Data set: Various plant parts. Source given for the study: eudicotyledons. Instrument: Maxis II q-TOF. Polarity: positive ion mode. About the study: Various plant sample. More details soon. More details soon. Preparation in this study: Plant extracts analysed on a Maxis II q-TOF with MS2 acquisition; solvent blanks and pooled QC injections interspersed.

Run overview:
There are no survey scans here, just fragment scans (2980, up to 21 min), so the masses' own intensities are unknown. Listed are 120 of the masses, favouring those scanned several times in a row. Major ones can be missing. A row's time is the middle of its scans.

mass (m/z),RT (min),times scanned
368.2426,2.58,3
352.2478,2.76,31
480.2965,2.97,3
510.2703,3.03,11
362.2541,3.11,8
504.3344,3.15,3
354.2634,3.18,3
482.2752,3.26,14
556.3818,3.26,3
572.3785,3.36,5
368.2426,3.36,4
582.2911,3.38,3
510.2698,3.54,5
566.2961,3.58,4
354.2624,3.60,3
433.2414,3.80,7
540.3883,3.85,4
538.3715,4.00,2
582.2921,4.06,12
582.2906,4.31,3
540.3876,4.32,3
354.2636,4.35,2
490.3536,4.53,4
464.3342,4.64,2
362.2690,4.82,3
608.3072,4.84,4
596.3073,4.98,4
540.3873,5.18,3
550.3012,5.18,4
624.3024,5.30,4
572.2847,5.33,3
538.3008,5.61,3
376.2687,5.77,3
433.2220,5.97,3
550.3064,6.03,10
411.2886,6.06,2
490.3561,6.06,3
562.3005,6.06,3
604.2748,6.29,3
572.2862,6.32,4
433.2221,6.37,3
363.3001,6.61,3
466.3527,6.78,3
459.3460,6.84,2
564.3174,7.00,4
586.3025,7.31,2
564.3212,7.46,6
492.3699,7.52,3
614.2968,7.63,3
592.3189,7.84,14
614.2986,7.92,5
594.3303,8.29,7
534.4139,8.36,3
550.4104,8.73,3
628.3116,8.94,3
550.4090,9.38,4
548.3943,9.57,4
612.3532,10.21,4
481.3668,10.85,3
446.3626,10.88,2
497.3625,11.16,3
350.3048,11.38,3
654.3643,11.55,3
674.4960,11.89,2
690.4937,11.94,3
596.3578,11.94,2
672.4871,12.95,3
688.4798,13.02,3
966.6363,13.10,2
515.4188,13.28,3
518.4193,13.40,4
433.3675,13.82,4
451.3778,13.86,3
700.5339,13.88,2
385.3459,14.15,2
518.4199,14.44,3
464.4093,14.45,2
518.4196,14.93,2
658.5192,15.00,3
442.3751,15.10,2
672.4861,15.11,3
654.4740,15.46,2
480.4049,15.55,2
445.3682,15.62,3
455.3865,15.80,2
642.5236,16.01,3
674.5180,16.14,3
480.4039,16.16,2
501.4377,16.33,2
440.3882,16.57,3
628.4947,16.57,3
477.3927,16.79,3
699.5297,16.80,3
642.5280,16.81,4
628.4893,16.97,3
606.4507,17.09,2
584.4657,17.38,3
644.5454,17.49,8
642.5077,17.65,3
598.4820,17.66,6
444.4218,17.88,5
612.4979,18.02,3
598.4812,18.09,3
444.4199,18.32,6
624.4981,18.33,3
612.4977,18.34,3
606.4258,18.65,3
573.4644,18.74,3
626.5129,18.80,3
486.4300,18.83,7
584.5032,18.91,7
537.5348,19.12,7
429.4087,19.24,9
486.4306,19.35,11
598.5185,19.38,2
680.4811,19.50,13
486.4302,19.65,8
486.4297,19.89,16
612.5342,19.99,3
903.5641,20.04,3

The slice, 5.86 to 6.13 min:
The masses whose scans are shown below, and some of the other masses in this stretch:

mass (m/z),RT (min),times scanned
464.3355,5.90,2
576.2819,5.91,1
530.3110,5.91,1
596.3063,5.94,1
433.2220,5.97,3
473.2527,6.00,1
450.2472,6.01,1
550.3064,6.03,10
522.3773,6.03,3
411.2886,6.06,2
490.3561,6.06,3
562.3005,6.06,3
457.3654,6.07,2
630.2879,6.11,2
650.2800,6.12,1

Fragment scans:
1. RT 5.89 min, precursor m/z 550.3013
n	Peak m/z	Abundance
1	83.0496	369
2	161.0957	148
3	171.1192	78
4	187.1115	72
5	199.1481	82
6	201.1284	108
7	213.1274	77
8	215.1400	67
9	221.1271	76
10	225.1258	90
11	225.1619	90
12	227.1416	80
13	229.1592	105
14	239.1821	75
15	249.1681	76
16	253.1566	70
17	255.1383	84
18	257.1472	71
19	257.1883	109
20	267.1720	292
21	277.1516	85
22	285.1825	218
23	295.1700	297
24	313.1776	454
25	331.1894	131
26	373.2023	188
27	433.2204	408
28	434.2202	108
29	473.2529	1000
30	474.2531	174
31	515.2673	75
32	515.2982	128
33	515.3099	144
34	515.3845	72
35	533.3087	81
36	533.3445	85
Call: Tentatively CC=C(C)C(=O)OC1C(C)=CC23OC2(CC(C)C3OC(C)=O)C(=O)C(C)C(OC(C)=O)C2C(C1O)C2(C)C or a related isomer (C29H40O9, [M+NH4]+).
Annotated peaks:
83.0496 C5H7O+
161.0957 C11H13O+
187.1115 C13H15O+
199.1481 C15H19+
201.1284 C14H17O+
213.1274 C15H17O+
225.1258 C16H17O+
225.1619 C17H21+
227.1416 C16H19O+
229.1592 C16H21O+
249.1681 C12H25O5+
253.1566 C18H21O+
255.1383 C17H19O2+
257.1883 C18H25O+
267.1720 C19H23O+
285.1825 C19H25O2+
295.1700 C20H23O2+
313.1776 C20H25O3+
331.1894 C20H27O4+
373.2023 C22H29O5+
433.2204 C24H33O7+
434.2202 C23H32NO7+
473.2529 C27H37O7+
474.2531 C26H36NO7+
515.2673 C29H39O8+

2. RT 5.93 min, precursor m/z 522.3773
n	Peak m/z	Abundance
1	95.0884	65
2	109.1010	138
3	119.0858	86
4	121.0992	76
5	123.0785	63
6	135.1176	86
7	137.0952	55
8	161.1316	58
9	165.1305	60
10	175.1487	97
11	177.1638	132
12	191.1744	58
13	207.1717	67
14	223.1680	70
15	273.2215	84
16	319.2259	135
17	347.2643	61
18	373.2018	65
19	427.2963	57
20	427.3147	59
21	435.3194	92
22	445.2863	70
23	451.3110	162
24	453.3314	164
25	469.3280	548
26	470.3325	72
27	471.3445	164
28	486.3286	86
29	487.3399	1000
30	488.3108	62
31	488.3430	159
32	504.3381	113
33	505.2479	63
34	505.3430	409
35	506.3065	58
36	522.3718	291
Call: Likely formula C30H48O6 ([M+NH4]+, ion C30H52NO6+).
Annotated peaks:
109.1010 C8H13+
119.0858 C9H11+
123.0785 C8H11O+
137.0952 C9H13O+
175.1487 C13H19+
177.1638 C13H21+
207.1717 C14H23O+
223.1680 C14H23O2+
273.2215 C19H29O+
319.2259 C20H31O3+
427.3147 C28H43O3+
469.3280 C30H45O4+
487.3399 C30H47O5+
522.3718 C30H52NO6+ precursor

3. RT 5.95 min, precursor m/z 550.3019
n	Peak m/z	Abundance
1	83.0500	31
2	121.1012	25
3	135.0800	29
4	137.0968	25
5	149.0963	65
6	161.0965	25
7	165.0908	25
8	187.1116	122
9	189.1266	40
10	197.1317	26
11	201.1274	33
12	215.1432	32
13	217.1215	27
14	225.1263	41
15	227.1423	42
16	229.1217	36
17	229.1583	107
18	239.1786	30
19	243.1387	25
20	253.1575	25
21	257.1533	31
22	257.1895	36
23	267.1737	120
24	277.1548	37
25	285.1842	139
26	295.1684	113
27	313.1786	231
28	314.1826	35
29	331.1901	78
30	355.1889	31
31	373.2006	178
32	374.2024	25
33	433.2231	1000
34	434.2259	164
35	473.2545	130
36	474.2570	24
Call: Tentatively CC=C(C)C(=O)OC1C(C)=CC23OC2(CC(C)C3OC(C)=O)C(=O)C(C)C(OC(C)=O)C2C(C1O)C2(C)C or a related isomer (C29H40O9, [M+NH4]+).
Annotated peaks:
149.0963 C10H13O+
187.1116 C13H15O+
189.1266 C13H17O+
225.1263 C16H17O+
227.1423 C16H19O+
229.1583 C16H21O+
267.1737 C19H23O+
285.1842 C19H25O2+
295.1684 C20H23O2+
313.1786 C20H25O3+
331.1901 C20H27O4+
373.2006 C22H29O5+
433.2231 C24H33O7+
473.2545 C27H37O7+

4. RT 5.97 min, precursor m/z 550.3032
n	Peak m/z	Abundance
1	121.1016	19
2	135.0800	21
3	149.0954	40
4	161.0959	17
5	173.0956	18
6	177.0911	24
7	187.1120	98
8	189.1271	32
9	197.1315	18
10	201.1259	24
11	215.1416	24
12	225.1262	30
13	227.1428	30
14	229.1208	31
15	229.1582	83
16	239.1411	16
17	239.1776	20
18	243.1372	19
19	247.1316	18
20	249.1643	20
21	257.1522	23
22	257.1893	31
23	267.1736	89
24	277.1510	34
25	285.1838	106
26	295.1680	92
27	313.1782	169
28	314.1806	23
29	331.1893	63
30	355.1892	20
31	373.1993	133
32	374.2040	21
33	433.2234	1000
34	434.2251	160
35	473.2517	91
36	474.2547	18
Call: Tentatively CC=C(C)C(=O)OC1C(C)=CC23OC2(CC(C)C3OC(C)=O)C(=O)C(C)C(OC(C)=O)C2C(C1O)C2(C)C or a related isomer (C29H40O9, [M+NH4]+).
Annotated peaks:
149.0954 C10H13O+
187.1120 C13H15O+
229.1582 C16H21O+
267.1736 C19H23O+
285.1838 C19H25O2+
295.1680 C20H23O2+
313.1782 C20H25O3+
331.1893 C20H27O4+
373.1993 C22H29O5+
433.2234 C24H33O7+
473.2517 C27H37O7+

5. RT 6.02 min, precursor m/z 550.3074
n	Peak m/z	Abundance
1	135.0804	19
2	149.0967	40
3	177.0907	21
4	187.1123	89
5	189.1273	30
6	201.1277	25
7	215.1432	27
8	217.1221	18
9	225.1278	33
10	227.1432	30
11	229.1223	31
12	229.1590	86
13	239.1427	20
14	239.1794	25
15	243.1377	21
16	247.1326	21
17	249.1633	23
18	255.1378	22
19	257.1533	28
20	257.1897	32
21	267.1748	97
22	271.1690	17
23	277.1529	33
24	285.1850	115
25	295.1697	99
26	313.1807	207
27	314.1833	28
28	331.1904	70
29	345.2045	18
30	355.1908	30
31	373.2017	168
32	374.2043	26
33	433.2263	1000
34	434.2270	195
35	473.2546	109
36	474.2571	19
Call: Ion formula C29H44NO9+; adduct and structure open.
Annotated peaks:
187.1123 C13H15O+
229.1590 C16H21O+
267.1748 C19H23O+
285.1850 C19H25O2+
295.1697 C20H23O2+
313.1807 C20H25O3+
331.1904 C20H27O4+
373.2017 C22H29O5+
473.2546 C27H37O7+

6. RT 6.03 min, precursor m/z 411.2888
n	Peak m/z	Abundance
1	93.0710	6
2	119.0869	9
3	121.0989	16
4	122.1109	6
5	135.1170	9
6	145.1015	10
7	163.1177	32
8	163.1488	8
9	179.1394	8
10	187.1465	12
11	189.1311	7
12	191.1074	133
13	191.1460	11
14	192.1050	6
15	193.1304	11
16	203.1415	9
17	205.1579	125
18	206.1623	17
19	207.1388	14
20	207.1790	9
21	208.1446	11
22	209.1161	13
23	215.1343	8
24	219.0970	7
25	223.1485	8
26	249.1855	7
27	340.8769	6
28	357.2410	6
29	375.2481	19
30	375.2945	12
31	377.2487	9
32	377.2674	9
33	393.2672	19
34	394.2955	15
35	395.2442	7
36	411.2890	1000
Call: Tentative composition C27H39O3+. The call may need more than this one scan.
Annotated peaks:
93.0710 C7H9+
119.0869 C9H11+
145.1015 C11H13+
187.1465 C14H19+
191.1074 C12H15O2+
203.1415 C14H19O+
205.1579 C14H21O+
207.1388 C13H19O2+
209.1161 C12H17O3+
223.1485 C17H19+
249.1855 C16H25O2+
357.2410 C23H33O3+
377.2487 C26H33O2+
411.2890 C27H39O3+ precursor

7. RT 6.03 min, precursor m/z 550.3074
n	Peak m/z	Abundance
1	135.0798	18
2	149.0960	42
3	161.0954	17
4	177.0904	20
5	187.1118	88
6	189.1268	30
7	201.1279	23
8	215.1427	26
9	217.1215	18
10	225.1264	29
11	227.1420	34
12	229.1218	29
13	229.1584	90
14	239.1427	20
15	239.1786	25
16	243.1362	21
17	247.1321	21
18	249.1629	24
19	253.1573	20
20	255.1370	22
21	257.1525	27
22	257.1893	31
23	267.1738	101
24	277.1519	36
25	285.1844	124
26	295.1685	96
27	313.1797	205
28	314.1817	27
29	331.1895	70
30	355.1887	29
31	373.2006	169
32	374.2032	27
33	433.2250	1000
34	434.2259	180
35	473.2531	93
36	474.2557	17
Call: Ion formula C29H44NO9+; adduct and structure open. Likely class: Prenol lipids.
Annotated peaks:
149.0960 C10H13O+
187.1118 C13H15O+
229.1584 C16H21O+
267.1738 C19H23O+
285.1844 C19H25O2+
295.1685 C20H23O2+
313.1797 C20H25O3+
331.1895 C20H27O4+
373.2006 C22H29O5+
473.2531 C27H37O7+

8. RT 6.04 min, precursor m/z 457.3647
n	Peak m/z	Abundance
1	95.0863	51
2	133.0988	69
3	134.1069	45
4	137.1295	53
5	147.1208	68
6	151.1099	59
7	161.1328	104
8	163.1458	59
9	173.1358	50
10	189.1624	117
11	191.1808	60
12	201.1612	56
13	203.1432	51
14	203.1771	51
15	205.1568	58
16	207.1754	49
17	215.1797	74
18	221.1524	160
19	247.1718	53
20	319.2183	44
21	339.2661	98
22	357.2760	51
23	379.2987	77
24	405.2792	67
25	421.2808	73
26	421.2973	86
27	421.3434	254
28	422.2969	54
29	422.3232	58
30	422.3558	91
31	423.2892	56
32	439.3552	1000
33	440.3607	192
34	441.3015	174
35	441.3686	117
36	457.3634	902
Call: Tentative composition C30H49O3+.
Annotated peaks:
95.0863 C7H11+
151.1099 C10H15O+
201.1612 C15H21+
203.1432 C14H19O+
205.1568 C14H21O+
207.1754 C14H23O+
215.1797 C16H23+
221.1524 C14H21O2+
339.2661 C24H35O+
357.2760 C24H37O2+
379.2987 C27H39O+
421.3434 C30H45O+
439.3552 C30H47O2+
457.3634 C30H49O3+ precursor

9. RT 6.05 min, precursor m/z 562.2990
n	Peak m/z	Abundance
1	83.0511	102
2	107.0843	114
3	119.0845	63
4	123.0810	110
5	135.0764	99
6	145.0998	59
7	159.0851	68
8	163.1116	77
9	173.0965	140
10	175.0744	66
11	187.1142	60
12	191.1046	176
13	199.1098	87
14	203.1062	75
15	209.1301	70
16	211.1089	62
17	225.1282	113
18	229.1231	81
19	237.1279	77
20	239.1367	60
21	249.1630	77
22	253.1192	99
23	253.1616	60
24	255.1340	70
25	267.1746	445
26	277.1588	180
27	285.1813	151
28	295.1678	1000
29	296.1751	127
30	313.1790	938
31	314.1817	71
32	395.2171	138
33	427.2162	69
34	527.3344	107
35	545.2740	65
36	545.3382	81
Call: Likely formula C30H40O9 ([M+NH4]+, ion C30H44NO9+).
Annotated peaks:
107.0843 C8H11+
119.0845 C9H11+
123.0810 C8H11O+
145.0998 C11H13+
163.1116 C11H15O+
173.0965 C12H13O+
175.0744 C11H11O2+
191.1046 C12H15O2+
199.1098 C14H15O+
203.1062 C13H15O2+
209.1301 C16H17+
211.1089 C15H15O+
225.1282 C16H17O+
229.1231 C15H17O2+
237.1279 C17H17O+
249.1630 C19H21+
253.1192 C17H17O2+
253.1616 C11H25O6+
267.1746 C19H23O+
277.1588 C20H21O+
285.1813 C19H25O2+
295.1678 C20H23O2+
313.1790 C20H25O3+
395.2171 C25H31O4+
545.2740 C30H41O9+

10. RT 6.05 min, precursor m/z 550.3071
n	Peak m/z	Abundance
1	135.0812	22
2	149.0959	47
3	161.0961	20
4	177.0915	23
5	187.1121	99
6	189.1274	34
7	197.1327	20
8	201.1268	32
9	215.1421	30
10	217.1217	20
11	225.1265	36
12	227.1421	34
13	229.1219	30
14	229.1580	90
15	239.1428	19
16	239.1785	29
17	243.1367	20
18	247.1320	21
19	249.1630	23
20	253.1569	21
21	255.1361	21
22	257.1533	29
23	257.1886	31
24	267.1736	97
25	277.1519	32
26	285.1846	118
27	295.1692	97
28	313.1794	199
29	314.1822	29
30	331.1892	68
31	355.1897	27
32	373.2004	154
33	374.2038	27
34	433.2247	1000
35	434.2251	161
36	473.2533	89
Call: Ion formula C29H44NO9+; adduct and structure open. Likely class: Prenol lipids. This scan alone may not settle the call.
Annotated peaks:
149.0959 C10H13O+
187.1121 C13H15O+
229.1580 C16H21O+
267.1736 C19H23O+
285.1846 C19H25O2+
295.1692 C20H23O2+
313.1794 C20H25O3+
331.1892 C20H27O4+
373.2004 C22H29O5+
473.2533 C27H37O7+

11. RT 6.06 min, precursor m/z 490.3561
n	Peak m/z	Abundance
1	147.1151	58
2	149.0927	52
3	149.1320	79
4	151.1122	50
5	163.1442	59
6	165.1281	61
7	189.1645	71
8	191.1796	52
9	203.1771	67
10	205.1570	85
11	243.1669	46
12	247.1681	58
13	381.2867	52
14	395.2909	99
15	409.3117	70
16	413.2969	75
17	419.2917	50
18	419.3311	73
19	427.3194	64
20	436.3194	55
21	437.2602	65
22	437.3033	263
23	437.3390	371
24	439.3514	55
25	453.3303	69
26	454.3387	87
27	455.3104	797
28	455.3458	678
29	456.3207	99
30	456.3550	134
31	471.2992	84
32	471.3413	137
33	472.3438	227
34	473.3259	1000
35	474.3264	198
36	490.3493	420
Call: Level 4: C26H49N3O4 | [M+Na]+.
Annotated peaks:
151.1122 C10H15O+
165.1281 C11H17O+
243.1669 C10H24N2NaO3+
413.2969 C25H42NaO3+

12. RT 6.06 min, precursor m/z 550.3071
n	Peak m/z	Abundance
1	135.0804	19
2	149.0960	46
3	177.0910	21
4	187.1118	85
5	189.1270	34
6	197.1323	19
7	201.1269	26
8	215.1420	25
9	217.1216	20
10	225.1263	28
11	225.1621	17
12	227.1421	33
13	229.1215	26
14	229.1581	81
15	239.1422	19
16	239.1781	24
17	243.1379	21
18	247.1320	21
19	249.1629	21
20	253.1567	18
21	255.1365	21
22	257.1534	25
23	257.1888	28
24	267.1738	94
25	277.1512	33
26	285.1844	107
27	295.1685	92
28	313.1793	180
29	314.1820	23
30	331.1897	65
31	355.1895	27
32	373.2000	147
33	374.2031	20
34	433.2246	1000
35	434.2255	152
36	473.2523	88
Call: Ion formula C29H44NO9+; adduct and structure open. This scan alone may not settle the call.
Annotated peaks:
149.0960 C10H13O+
187.1118 C13H15O+
229.1581 C16H21O+
267.1738 C19H23O+
285.1844 C19H25O2+
295.1685 C20H23O2+
313.1793 C20H25O3+
331.1897 C20H27O4+
373.2000 C22H29O5+
473.2523 C27H37O7+

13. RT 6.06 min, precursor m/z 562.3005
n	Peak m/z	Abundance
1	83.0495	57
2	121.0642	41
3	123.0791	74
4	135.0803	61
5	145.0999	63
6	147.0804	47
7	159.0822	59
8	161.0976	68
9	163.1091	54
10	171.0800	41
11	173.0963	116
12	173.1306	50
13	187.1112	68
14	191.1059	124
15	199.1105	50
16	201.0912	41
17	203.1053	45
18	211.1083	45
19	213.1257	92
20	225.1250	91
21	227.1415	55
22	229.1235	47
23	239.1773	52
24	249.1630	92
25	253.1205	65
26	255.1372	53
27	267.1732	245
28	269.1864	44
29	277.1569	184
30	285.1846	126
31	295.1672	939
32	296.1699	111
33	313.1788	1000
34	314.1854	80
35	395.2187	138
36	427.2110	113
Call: Likely formula C30H40O9 ([M+NH4]+, ion C30H44NO9+).
Annotated peaks:
83.0495 C5H7O+
121.0642 C8H9O+
123.0791 C8H11O+
135.0803 C9H11O+
145.0999 C11H13+
147.0804 C10H11O+
161.0976 C11H13O+
171.0800 C12H11O+
173.0963 C12H13O+
173.1306 C13H17+
187.1112 C13H15O+
191.1059 C12H15O2+
199.1105 C14H15O+
201.0912 C13H13O2+
203.1053 C13H15O2+
213.1257 C15H17O+
225.1250 C16H17O+
227.1415 C16H19O+
229.1235 C15H17O2+
239.1773 C18H23+
249.1630 C19H21+
253.1205 C17H17O2+
255.1372 C17H19O2+
267.1732 C19H23O+
269.1864 C19H25O+
277.1569 C20H21O+
285.1846 C19H25O2+
295.1672 C20H23O2+
313.1788 C20H25O3+
395.2187 C25H31O4+
427.2110 C25H31O6+

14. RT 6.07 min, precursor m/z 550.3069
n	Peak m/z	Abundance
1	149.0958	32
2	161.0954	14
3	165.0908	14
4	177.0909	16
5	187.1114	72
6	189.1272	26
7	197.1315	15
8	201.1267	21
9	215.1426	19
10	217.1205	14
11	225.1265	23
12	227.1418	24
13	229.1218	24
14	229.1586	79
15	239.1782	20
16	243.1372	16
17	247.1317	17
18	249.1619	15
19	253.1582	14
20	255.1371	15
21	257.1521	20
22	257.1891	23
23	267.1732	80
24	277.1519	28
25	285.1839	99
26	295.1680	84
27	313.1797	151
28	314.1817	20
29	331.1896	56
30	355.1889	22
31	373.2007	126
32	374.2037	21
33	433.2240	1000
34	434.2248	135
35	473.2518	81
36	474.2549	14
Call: Ion formula C29H44NO9+; adduct and structure open. This scan alone may not settle the call.
Annotated peaks:
187.1114 C13H15O+
229.1586 C16H21O+
267.1732 C19H23O+
285.1839 C19H25O2+
295.1680 C20H23O2+
313.1797 C20H25O3+
331.1896 C20H27O4+
373.2007 C22H29O5+
473.2518 C27H37O7+

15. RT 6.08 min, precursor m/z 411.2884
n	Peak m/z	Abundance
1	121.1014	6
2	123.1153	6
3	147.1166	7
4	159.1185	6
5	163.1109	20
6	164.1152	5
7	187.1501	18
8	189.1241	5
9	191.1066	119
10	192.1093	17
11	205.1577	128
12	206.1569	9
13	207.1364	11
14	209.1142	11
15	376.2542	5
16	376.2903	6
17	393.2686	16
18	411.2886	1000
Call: Tentative composition C27H39O3+. Possibly formed in the source.
Annotated peaks:
147.1166 C11H15+
163.1109 C11H15O+
191.1066 C12H15O2+
205.1577 C14H21O+
207.1364 C13H19O2+
411.2886 C27H39O3+ precursor

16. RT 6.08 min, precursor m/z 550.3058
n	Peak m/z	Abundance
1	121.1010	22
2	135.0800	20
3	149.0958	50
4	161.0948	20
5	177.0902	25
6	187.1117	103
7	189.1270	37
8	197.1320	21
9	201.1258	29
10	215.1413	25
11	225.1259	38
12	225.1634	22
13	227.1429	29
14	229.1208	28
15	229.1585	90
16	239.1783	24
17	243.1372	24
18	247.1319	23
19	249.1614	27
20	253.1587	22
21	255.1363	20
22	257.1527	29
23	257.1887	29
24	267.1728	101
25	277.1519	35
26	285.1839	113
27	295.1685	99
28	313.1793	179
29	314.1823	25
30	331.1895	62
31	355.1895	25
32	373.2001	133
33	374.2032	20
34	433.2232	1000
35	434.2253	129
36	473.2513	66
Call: Likely formula C29H40O9 ([M+NH4]+, ion C29H44NO9+). This scan alone may not settle the call.
Annotated peaks:
149.0958 C10H13O+
187.1117 C13H15O+
229.1585 C16H21O+
267.1728 C19H23O+
285.1839 C19H25O2+
295.1685 C20H23O2+
313.1793 C20H25O3+
331.1895 C20H27O4+
373.2001 C22H29O5+
433.2232 C24H33O7+
473.2513 C27H37O7+

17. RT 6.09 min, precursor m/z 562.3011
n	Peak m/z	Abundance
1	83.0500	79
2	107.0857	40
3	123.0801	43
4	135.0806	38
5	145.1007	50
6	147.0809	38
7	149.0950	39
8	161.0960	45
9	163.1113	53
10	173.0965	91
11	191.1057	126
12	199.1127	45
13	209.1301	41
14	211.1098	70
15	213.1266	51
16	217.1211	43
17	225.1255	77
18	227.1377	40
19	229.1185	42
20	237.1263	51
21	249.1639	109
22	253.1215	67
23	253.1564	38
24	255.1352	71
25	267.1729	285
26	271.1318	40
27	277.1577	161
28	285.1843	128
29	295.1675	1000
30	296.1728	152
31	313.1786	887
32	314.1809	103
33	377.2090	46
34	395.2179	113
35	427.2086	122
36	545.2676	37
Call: Likely formula C30H40O9 ([M+NH4]+, ion C30H44NO9+). Likely class: Prenol lipids.
Annotated peaks:
83.0500 C5H7O+
107.0857 C8H11+
123.0801 C8H11O+
145.1007 C11H13+
161.0960 C11H13O+
163.1113 C11H15O+
173.0965 C12H13O+
191.1057 C12H15O2+
199.1127 C14H15O+
209.1301 C16H17+
211.1098 C15H15O+
213.1266 C15H17O+
217.1211 C14H17O2+
225.1255 C16H17O+
237.1263 C17H17O+
249.1639 C19H21+
253.1215 C17H17O2+
255.1352 C17H19O2+
267.1729 C19H23O+
277.1577 C20H21O+
285.1843 C19H25O2+
295.1675 C20H23O2+
313.1786 C20H25O3+
395.2179 C25H31O4+
427.2086 C25H31O6+

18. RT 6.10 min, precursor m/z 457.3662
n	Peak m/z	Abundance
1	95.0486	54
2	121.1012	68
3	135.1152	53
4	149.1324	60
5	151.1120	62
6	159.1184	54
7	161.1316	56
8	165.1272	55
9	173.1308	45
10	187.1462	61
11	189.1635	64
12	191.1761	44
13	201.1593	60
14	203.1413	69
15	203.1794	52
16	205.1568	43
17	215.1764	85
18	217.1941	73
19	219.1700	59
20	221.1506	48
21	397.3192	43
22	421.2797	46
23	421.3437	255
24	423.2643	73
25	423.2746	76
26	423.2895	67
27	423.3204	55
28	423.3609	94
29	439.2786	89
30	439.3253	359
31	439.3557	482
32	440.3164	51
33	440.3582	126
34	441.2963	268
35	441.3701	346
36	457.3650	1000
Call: Ion formula C30H49O3+; adduct and structure open.

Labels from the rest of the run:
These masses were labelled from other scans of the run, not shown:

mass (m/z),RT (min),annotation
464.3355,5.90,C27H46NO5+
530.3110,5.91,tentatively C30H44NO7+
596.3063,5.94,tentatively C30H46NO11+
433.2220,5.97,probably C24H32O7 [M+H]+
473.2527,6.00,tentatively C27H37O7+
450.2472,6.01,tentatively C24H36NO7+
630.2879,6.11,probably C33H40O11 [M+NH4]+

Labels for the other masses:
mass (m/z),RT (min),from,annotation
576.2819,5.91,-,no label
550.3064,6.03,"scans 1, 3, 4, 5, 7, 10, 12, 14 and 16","tentatively CC=C(C)C(=O)OC1C(C)=CC23OC2(CC(C)C3OC(C)=O)C(=O)C(C)C(OC(C)=O)C2C(C1O)C2(C)C or an isomer, C29H40O9 [M+NH4]+"
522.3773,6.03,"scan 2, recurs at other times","probably C30H48O6 [M+NH4]+ (perhaps background, or a peak's tail)"
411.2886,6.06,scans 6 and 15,tentatively C27H39O3+
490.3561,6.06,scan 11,probably C26H49N3O4 [M+Na]+
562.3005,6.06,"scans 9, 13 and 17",probably C30H40O9 [M+NH4]+
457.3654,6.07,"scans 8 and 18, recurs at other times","tentatively C30H49O3+ (perhaps background, or a peak's tail)"
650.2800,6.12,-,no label